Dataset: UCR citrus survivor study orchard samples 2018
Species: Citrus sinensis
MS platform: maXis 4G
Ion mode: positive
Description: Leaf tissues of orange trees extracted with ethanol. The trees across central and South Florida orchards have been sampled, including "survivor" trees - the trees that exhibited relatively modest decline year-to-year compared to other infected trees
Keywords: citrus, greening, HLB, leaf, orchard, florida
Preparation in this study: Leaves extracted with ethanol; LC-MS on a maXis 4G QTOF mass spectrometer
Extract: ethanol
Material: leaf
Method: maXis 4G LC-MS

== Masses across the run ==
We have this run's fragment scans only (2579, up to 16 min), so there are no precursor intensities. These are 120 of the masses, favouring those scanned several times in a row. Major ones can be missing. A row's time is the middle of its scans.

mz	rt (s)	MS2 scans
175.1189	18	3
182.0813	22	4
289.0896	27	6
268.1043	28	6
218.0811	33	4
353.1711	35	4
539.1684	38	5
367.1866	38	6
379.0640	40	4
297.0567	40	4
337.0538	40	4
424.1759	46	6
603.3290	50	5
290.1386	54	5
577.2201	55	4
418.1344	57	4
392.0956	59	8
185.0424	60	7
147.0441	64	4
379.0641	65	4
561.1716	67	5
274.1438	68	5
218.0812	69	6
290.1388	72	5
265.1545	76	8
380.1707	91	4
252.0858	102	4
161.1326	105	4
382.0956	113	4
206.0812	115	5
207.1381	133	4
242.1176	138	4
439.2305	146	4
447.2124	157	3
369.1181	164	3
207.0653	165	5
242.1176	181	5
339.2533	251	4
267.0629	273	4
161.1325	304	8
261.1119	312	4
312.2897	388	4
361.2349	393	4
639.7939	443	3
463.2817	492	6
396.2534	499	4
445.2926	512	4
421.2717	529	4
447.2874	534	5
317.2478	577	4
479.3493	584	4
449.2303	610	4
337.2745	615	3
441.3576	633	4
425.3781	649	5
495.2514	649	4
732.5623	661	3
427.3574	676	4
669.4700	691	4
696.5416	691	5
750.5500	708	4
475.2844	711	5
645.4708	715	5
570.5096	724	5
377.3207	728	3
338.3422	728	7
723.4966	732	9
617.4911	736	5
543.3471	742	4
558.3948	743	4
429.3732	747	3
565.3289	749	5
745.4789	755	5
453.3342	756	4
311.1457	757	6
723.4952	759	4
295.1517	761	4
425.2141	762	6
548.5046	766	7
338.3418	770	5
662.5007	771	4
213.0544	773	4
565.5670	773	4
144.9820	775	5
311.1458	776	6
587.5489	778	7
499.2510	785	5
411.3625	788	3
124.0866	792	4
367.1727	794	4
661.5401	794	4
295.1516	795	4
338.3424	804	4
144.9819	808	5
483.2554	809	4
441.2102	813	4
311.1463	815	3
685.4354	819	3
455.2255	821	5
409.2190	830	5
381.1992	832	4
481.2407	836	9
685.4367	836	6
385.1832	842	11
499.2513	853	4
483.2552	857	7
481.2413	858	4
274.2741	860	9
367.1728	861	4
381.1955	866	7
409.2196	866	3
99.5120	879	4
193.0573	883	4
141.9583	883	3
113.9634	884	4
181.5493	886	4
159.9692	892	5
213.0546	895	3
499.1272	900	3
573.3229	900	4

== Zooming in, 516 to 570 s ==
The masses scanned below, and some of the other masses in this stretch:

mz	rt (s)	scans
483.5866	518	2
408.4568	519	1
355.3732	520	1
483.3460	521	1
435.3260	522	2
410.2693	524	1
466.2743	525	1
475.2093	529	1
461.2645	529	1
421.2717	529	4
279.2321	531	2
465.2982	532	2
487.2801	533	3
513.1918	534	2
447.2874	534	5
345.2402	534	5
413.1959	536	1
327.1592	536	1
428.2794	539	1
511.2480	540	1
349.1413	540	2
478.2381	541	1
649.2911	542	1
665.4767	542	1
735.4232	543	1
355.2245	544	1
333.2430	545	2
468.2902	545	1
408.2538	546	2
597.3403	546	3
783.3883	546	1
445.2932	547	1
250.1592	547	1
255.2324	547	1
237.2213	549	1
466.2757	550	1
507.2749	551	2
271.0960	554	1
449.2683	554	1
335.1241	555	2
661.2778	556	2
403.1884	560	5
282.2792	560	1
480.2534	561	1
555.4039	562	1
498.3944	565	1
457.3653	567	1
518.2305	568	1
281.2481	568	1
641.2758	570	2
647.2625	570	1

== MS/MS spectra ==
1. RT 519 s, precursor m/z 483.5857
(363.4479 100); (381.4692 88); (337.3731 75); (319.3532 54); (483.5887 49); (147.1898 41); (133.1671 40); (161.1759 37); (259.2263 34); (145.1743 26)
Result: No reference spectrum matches. No confident formula. Fragments with one fitting formula: 161.1759 C7H21N4+.

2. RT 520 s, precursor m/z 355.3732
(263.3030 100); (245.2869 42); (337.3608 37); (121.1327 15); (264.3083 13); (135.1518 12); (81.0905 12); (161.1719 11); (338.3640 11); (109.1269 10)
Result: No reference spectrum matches. No confident formula.

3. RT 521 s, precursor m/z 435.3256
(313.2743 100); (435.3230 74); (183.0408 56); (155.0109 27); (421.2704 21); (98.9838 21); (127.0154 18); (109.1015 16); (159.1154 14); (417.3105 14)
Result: Tentative composition C30H43O2+. Much of the strong signal is not assigned to this ion.

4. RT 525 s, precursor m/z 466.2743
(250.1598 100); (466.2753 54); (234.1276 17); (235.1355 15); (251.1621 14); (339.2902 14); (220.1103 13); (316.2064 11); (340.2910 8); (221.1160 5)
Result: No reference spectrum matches. Candidate ion formulas, none certain: C24H40N3O4S+ 0.16.

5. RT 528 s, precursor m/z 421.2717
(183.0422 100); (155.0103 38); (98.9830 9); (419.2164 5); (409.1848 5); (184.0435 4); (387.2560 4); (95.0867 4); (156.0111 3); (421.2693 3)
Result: Tentative composition C21H42O6P+. This scan alone may not settle the call. (p = 0.78).
Assigned peaks:
421.2693 C21H42O6P+ precursor
183.0422 C5H12O5P+
155.0103 C3H8O5P+
Candidates for C21H41O6P [M+H]+, with the chance of each:
CCCCCCCCCCCCCCCC(=O)OC=CCOP(=O)(O)OCC, p=15%
CCCCCCCC=CCCCCCCCCC1OCC(COP(=O)(O)O)O1, p=9%
CPA(18:0/0:0), CCCCCCCCCCCCCCCCCC(=O)OCC1COP(=O)(O)O1, p=8%
CCCCCCCCC=CCCCCCCCC1OCC(COP(=O)(O)O)O1, p=5%
something else, p=63%

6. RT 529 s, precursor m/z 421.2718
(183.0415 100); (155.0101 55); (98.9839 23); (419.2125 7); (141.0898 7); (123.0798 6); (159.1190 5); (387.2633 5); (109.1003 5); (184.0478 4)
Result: Tentative composition C21H42O6P+. This scan alone may not settle the call. (p = 0.79).
Assigned peaks:
183.0415 C5H12O5P+
155.0101 C3H8O5P+
123.0798 C8H11O+
109.1003 C8H13+
98.9839 H4O4P+
Candidates for C21H41O6P [M+H]+, with the chance of each:
CCCCCCCCCCCCCCCC(=O)OC=CCOP(=O)(O)OCC, p=15%
CCCCCCCC=CCCCCCCCCC1OCC(COP(=O)(O)O)O1, p=9%
CPA(18:0/0:0), CCCCCCCCCCCCCCCCCC(=O)OCC1COP(=O)(O)O1, p=8%
CCCCCCCCC=CCCCCCCCC1OCC(COP(=O)(O)O)O1, p=5%
something else, p=63%

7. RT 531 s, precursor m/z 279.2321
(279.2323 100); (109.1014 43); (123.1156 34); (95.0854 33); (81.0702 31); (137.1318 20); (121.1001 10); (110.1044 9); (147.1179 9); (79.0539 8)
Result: Probably FA 18:3, C18H30O2, as [M+H]+. (p = 0.80).
Assigned peaks:
279.2323 C18H31O2+ precursor
137.1318 C10H17+
109.1014 C8H13+
95.0854 C7H11+
81.0702 C6H9+
79.0539 C6H7+

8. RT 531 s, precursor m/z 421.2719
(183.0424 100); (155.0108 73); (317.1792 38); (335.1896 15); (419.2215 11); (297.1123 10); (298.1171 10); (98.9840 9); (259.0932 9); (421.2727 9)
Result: Tentative composition C21H42O6P+. (p = 0.58).
Assigned peaks:
421.2727 C21H42O6P+ precursor
183.0424 C5H12O5P+
155.0108 C3H8O5P+
98.9840 H4O4P+
Candidates for C21H41O6P [M+H]+, with the chance of each:
CCCCCCCC=CCCCCCCCCC1OCC(COP(=O)(O)O)O1, p=14%
CCCCCCCCC=CCCCCCCCC1OCC(COP(=O)(O)O)O1, p=10%
CPA(18:0/0:0), CCCCCCCCCCCCCCCCCC(=O)OCC1COP(=O)(O)O1, p=8%
CCCCCCCCCCCCCCCC(=O)OC=CCOP(=O)(O)OCC, p=4%
something else, p=64%

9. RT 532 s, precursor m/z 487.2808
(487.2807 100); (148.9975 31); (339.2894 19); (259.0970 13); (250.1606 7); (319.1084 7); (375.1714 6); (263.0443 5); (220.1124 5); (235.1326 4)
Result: Tentatively CCCCCCCCC=CCCCCCCCC(=O)OCC(O)COP(=O)(O)OCC or a related isomer (C23H45O7P, [M+Na]+). (p = 0.51). Likely class: Glycerophospholipids. This scan alone may not settle the call.
Assigned peaks:
487.2807 C23H45NaO7P+ precursor
339.2894 C21H39O3+
235.1326 C14H19O3+
148.9975 C2H7NaO4P+
Candidates for C23H45O7P [M+Na]+, with the chance of each:
CCCCCCCCC=CCCCCCCCC(=O)OCC(O)COP(=O)(O)OCC, p=37%
CCCCCCCCC=CCCCCCCCC(=O)OCC(O)COP(=O)(OC)OC, p=20%
something else, p=43%

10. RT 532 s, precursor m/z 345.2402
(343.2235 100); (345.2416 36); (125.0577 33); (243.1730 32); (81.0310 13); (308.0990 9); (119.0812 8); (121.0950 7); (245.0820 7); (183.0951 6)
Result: Tentative composition C20H34NaO3+.

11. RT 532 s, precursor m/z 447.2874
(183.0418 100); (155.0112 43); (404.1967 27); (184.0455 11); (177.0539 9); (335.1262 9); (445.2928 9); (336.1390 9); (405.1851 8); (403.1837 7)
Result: Tentative composition C23H44O6P+. (p = 0.54).
Assigned peaks:
183.0418 C5H12O5P+
177.0539 C10H9O3+
155.0112 C3H8O5P+

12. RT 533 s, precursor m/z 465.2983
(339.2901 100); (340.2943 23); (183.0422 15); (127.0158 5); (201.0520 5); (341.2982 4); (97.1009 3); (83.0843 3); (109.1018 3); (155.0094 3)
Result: Elutes with scan 9, and together they fit one molecule, C23H45O7P, as [M+Na]+ there and [M+H]+ here. So this ion is probably C23H46O7P+.
Assigned peaks:
339.2901 C21H39O3+
201.0520 C5H14O6P+
183.0422 C5H12O5P+
127.0158 C2H8O4P+
Candidates for C23H45O7P [M+H]+, with the chance of each:
CCCCCCCCC=CCCCCCCCC(=O)OCC(O)COP(=O)(O)OCC, p=48%
CCCCCCCCC=CCCCCCCCC(=O)OCC(O)COP(=O)(OC)OC, p=19%
something else, p=33%

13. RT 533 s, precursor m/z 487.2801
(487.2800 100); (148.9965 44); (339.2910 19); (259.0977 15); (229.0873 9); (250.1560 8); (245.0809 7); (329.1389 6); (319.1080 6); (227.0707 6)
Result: Ion C23H45NaO7P+, likely [M+Na]+ of C23H45O7P; structure open. (p = 0.89). Likely class: Glycerophospholipids. This scan alone may not settle the call.
Assigned peaks:
487.2800 C23H45NaO7P+ precursor
339.2910 C21H39O3+
250.1560 C15H22O3+•
148.9965 C2H7NaO4P+
Candidates for C23H45O7P [M+Na]+, with the chance of each:
CCCCCCCCC=CCCCCCCCC(=O)OCC(O)COP(=O)(O)OCC, p=37%
CCCCCCCCC=CCCCCCCCC(=O)OCC(O)COP(=O)(OC)OC, p=20%
something else, p=43%

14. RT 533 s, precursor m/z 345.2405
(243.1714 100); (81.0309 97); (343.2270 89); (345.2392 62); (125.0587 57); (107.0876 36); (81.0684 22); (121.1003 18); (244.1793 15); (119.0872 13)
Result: Tentative composition C20H34NaO3+. This scan alone may not settle the call. (p = 0.80).
Assigned peaks:
345.2392 C20H34NaO3+ precursor
243.1714 C15H24NaO+
121.1003 C9H13+
81.0309 C3H6NaO+

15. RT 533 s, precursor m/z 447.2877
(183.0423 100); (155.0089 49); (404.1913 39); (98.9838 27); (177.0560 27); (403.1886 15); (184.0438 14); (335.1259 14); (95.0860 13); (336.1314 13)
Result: Tentative composition C25H39N2O5+. This scan alone may not settle the call.

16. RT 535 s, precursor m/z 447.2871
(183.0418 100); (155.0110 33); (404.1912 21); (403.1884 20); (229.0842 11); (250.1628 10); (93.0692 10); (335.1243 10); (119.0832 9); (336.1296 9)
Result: Tentative composition C23H44O6P+. (p = 0.61).
Assigned peaks:
229.0842 C7H18O6P+
183.0418 C5H12O5P+
155.0110 C3H8O5P+
93.0692 C7H9+

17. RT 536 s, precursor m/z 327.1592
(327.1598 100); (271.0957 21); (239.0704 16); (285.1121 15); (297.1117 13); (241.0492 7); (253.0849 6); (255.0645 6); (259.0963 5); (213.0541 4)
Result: Ion C20H23O4+, likely [M+H]+ of C20H22O4; structure open. (p = 1.00).
Assigned peaks:
327.1598 C20H23O4+ precursor
297.1117 C18H17O4+
285.1121 C17H17O4+
271.0957 C16H15O4+
259.0963 C15H15O4+
255.0645 C15H11O4+
253.0849 C16H13O3+
241.0492 C14H9O4+
239.0704 C15H11O3+
213.0541 C13H9O3+
Candidates for C20H22O4 [M+H]+, with the chance of each:
Dentatin, C=CC(C)(C)c1c2c(c(OC)c3ccc(=O)oc13)C=CC(C)(C)O2, p=29%
C=CC(C)(C)c1c(OC)c2c(c3ccc(=O)oc13)OC(C)(C)C=C2, p=17%
something else, p=54%

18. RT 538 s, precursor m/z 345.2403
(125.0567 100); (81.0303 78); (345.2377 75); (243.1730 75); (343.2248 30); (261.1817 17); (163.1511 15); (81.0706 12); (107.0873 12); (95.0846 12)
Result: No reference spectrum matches. Candidate ion formulas, none certain: C20H34NaO3+ 0.13. Fragments with one fitting formula: 81.0706 C6H9+.

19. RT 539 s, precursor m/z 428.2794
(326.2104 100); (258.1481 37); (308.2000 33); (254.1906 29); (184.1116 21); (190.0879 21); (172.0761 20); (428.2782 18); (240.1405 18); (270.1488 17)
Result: Tentative composition C26H38NO4+. This scan alone may not settle the call. (p = 0.73).
Assigned peaks:
428.2782 C26H38NO4+ precursor
326.2104 C21H28NO2+
308.2000 C21H26NO+
270.1488 C17H20NO2+
258.1481 C16H20NO2+
254.1906 C18H24N+
184.1116 C13H14N+
172.0761 C11H10NO+

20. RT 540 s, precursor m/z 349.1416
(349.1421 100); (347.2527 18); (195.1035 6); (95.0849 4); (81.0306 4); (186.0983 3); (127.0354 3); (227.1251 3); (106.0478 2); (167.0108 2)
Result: Composition C20H22NaO4+; not identified further. Another ion of the same compound would help confirm this.

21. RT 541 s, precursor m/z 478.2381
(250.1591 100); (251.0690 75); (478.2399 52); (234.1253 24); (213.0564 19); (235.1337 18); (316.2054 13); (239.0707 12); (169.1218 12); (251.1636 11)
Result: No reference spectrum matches. No confident formula.

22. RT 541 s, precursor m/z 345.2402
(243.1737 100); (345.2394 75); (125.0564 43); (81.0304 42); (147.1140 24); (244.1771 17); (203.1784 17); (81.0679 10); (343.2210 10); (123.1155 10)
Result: Ion C20H34NaO3+, likely [M+Na]+ of C20H34O3; structure open. (p = 0.80).
Assigned peaks:
345.2394 C20H34NaO3+ precursor
243.1737 C17H23O+
203.1784 C15H23+
125.0564 C5H10NaO2+
81.0304 C3H6NaO+
Candidates for C20H34O3 [M+Na]+, with the chance of each:
CC(C)CC(=O)OC1CC2(C)OC(C)(C)C1CC1C(C)CCC12, p=11%
CC1=CCC2(C)CCC(O)(C(C)C)C2C(OC(=O)CC(C)C)C1, p=5%
CCC(C)C(=O)OC(C)(C)C12CC3CC(C1)C(C(C)(C)O)(C3)C2, p=4%
something else, p=80%

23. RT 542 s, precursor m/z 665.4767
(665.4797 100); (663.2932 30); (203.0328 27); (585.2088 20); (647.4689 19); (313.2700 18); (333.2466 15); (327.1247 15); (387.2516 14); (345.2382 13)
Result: Tentative composition C42H65O6+.

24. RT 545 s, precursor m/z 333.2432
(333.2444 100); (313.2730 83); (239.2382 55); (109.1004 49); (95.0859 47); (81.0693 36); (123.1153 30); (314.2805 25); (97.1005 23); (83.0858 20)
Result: Composition C21H33O3+; not identified further. This scan alone may not settle the call.

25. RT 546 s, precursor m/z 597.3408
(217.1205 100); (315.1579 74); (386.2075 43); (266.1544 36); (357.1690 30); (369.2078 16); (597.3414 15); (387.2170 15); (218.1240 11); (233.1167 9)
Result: Tentative composition C33H50NaO8+. (p = 0.68).
Assigned peaks:
597.3414 C33H50NaO8+ precursor
387.2170 C23H31O5+
369.2078 C23H29O4+
233.1167 C14H17O3+
217.1205 C12H18NaO2+

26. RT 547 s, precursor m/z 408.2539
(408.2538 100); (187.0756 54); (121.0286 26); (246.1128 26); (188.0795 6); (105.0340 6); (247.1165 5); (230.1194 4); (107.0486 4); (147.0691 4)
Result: Tentative composition C26H34NO3+. This scan alone may not settle the call. (p = 0.77).
Assigned peaks:
408.2538 C26H34NO3+ precursor
246.1128 C14H16NO3+
187.0756 C12H11O2+
121.0286 C7H5O2+
107.0486 C7H7O+
105.0340 C7H5O+

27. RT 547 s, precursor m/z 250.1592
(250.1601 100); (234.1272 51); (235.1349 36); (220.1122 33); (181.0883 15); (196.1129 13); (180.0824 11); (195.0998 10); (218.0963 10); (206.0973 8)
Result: Composition C18H20N+; not identified further. (p = 1.00).
Assigned peaks:
250.1601 C18H20N+ precursor
235.1349 C17H17N+•
234.1272 C17H16N+
220.1122 C16H14N+
206.0973 C15H12N+
196.1129 C14H14N+
181.0883 C13H11N+•

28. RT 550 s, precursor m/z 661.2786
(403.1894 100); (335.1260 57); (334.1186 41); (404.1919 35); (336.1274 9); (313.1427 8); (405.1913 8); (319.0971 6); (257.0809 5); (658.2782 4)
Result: Ion C39H42NaO8+, likely [M+Na]+ of C39H42O8; structure open. (p = 0.81).
Assigned peaks:
319.0971 C20H15O4+
313.1427 C19H21O4+
257.0809 C15H13O4+

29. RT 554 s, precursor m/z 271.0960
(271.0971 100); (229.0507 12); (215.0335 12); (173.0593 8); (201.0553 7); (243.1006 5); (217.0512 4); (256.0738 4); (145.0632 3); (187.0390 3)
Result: Ion C16H15O4+, likely [M+H]+ of C16H14O4; structure open. (p = 0.93). Likely class: Coumarins and derivatives.
Assigned peaks:
271.0971 C16H15O4+ precursor
256.0738 C15H12O4+•
243.1006 C15H15O3+
229.0507 C13H9O4+
215.0335 C12H7O4+
201.0553 C12H9O3+
187.0390 C11H7O3+
173.0593 C11H9O2+

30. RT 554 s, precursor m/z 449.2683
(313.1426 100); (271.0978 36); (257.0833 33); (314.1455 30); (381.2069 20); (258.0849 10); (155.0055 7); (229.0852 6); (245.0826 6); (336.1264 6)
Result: Tentative composition C29H37O4+. (p = 0.58).
Assigned peaks:
381.2069 C24H29O4+
313.1426 C19H21O4+
271.0978 C16H15O4+
229.0852 C14H13O3+

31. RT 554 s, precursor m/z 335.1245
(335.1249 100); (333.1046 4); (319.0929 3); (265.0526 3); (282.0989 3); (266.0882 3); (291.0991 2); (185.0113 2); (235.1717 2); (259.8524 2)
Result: Tentative composition C19H20NaO4+. Another ion of the same compound would help confirm this.

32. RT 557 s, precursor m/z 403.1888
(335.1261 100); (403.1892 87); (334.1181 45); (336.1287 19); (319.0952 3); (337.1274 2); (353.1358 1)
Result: Ion C24H28NaO4+, likely [M+Na]+ of C24H28O4; structure open. (p = 0.98).
Assigned peaks:
403.1892 C24H28NaO4+ precursor
335.1261 C19H20NaO4+
334.1181 C19H19NaO4+•
Candidates for C24H28O4 [M+Na]+, with the chance of each:
Ponfolin, C=CC(C)(C)Oc1c2c(c(C(C)(C)C=C)c3oc(=O)ccc13)OC(C)(C)C=C2, p=26%
Clausarin, C=CC(C)(C)c1cc2c(O)c3c(c(C(C)(C)C=C)c2oc1=O)OC(C)(C)C=C3, p=4%
something else, p=70%

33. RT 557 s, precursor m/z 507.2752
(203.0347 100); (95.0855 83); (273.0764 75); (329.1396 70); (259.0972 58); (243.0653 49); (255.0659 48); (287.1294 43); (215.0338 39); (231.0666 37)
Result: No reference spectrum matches. No confident formula. Fragments with one fitting formula: 95.0855 C7H11+.

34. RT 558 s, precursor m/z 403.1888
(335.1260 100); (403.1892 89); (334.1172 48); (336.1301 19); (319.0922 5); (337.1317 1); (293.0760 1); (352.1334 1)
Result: Ion C24H28NaO4+, likely [M+Na]+ of C24H28O4; structure open. (p = 0.98).
Assigned peaks:
403.1892 C24H28NaO4+ precursor
335.1260 C19H20NaO4+
334.1172 C19H19NaO4+•
Candidates for C24H28O4 [M+Na]+, with the chance of each:
Ponfolin, C=CC(C)(C)Oc1c2c(c(C(C)(C)C=C)c3oc(=O)ccc13)OC(C)(C)C=C2, p=26%
Clausarin, C=CC(C)(C)c1cc2c(O)c3c(c(C(C)(C)C=C)c2oc1=O)OC(C)(C)C=C3, p=4%
something else, p=70%

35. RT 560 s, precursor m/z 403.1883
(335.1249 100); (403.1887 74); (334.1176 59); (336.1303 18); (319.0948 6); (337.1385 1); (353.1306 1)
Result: Ion C24H28NaO4+, likely [M+Na]+ of C24H28O4; structure open. (p = 0.98).
Assigned peaks:
403.1887 C24H28NaO4+ precursor
335.1249 C19H20NaO4+
334.1176 C19H19NaO4+•
319.0948 C18H16NaO4+
Candidates for C24H28O4 [M+Na]+, with the chance of each:
Ponfolin, C=CC(C)(C)Oc1c2c(c(C(C)(C)C=C)c3oc(=O)ccc13)OC(C)(C)C=C2, p=26%
Clausarin, C=CC(C)(C)c1cc2c(O)c3c(c(C(C)(C)C=C)c2oc1=O)OC(C)(C)C=C3, p=4%
something else, p=70%

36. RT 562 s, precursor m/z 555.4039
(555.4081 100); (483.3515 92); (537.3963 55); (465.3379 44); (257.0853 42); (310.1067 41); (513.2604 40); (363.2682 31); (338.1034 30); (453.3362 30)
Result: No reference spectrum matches. No confident formula.

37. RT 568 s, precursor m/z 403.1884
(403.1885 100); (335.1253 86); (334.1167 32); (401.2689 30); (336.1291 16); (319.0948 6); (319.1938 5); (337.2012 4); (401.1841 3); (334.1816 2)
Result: Ion C24H28NaO4+, likely [M+Na]+ of C24H28O4; structure open. (p = 0.76).
Assigned peaks:
335.1253 C19H20NaO4+
334.1167 C19H19NaO4+•
319.0948 C18H16NaO4+
Candidates for C24H28O4 [M+Na]+, with the chance of each:
Ponfolin, C=CC(C)(C)Oc1c2c(c(C(C)(C)C=C)c3oc(=O)ccc13)OC(C)(C)C=C2, p=14%
something else, p=86%

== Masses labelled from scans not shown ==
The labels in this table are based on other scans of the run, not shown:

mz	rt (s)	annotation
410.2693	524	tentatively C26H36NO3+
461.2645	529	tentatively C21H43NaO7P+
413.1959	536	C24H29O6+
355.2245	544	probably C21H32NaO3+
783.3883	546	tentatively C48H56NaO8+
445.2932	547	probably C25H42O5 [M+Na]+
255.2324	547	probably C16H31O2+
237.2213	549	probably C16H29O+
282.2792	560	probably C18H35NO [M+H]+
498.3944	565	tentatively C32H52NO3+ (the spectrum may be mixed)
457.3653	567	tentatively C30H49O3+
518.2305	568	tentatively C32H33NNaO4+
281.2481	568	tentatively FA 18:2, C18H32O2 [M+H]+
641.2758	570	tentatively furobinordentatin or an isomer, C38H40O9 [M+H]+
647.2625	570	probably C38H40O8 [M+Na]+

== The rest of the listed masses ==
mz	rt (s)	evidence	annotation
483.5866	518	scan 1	unassigned
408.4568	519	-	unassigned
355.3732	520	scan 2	unassigned
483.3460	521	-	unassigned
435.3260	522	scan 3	tentatively C30H43O2+ (the spectrum may be mixed)
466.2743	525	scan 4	unassigned
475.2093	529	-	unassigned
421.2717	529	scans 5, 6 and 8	tentatively C21H42O6P+
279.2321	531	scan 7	likely FA 18:3, C18H30O2 [M+H]+
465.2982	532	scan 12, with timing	probably [M+H]+ of the molecule that gives 487.2801 (tentatively CCCCCCCCC=CCCCCCCCC(=O)OCC(O)COP(=O)(O)OCC or an isomer)
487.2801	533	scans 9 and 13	tentatively CCCCCCCCC=CCCCCCCCC(=O)OCC(O)COP(=O)(O)OCC or an isomer, C23H45O7P [M+Na]+
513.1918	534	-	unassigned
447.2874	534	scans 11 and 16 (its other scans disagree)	tentatively C23H44O6P+
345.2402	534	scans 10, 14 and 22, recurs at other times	probably C20H34O3 [M+Na]+ (perhaps background, or a peak's tail)
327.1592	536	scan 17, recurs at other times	probably C20H22O4 [M+H]+ (perhaps background, or a peak's tail)
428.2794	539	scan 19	tentatively C26H38NO4+
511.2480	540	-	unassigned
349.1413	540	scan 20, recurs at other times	probably C20H22NaO4+ (perhaps background, or a peak's tail)
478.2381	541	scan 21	unassigned
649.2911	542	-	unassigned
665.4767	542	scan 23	tentatively C42H65O6+
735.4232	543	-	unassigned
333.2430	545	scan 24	probably C21H33O3+
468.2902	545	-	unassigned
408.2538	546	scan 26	tentatively C26H34NO3+
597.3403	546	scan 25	tentatively C33H50NaO8+
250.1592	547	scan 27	C18H20N+
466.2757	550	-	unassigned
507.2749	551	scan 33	unassigned
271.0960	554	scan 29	probably C16H14O4 [M+H]+
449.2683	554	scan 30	tentatively C29H37O4+
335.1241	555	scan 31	tentatively C19H20NaO4+
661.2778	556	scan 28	probably C39H42O8 [M+Na]+
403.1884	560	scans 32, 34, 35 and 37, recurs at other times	probably C24H28O4 [M+Na]+ (perhaps background, or a peak's tail)
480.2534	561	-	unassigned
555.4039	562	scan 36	unassigned

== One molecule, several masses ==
- At 533 s, 2 masses probably come from one molecule, tentatively CCCCCCCCC=CCCCCCCCC(=O)OCC(O)COP(=O)(O)OCC or an isomer (C23H45O7P): 487.2801 [M+Na]+ and 465.2982 [M+H]+.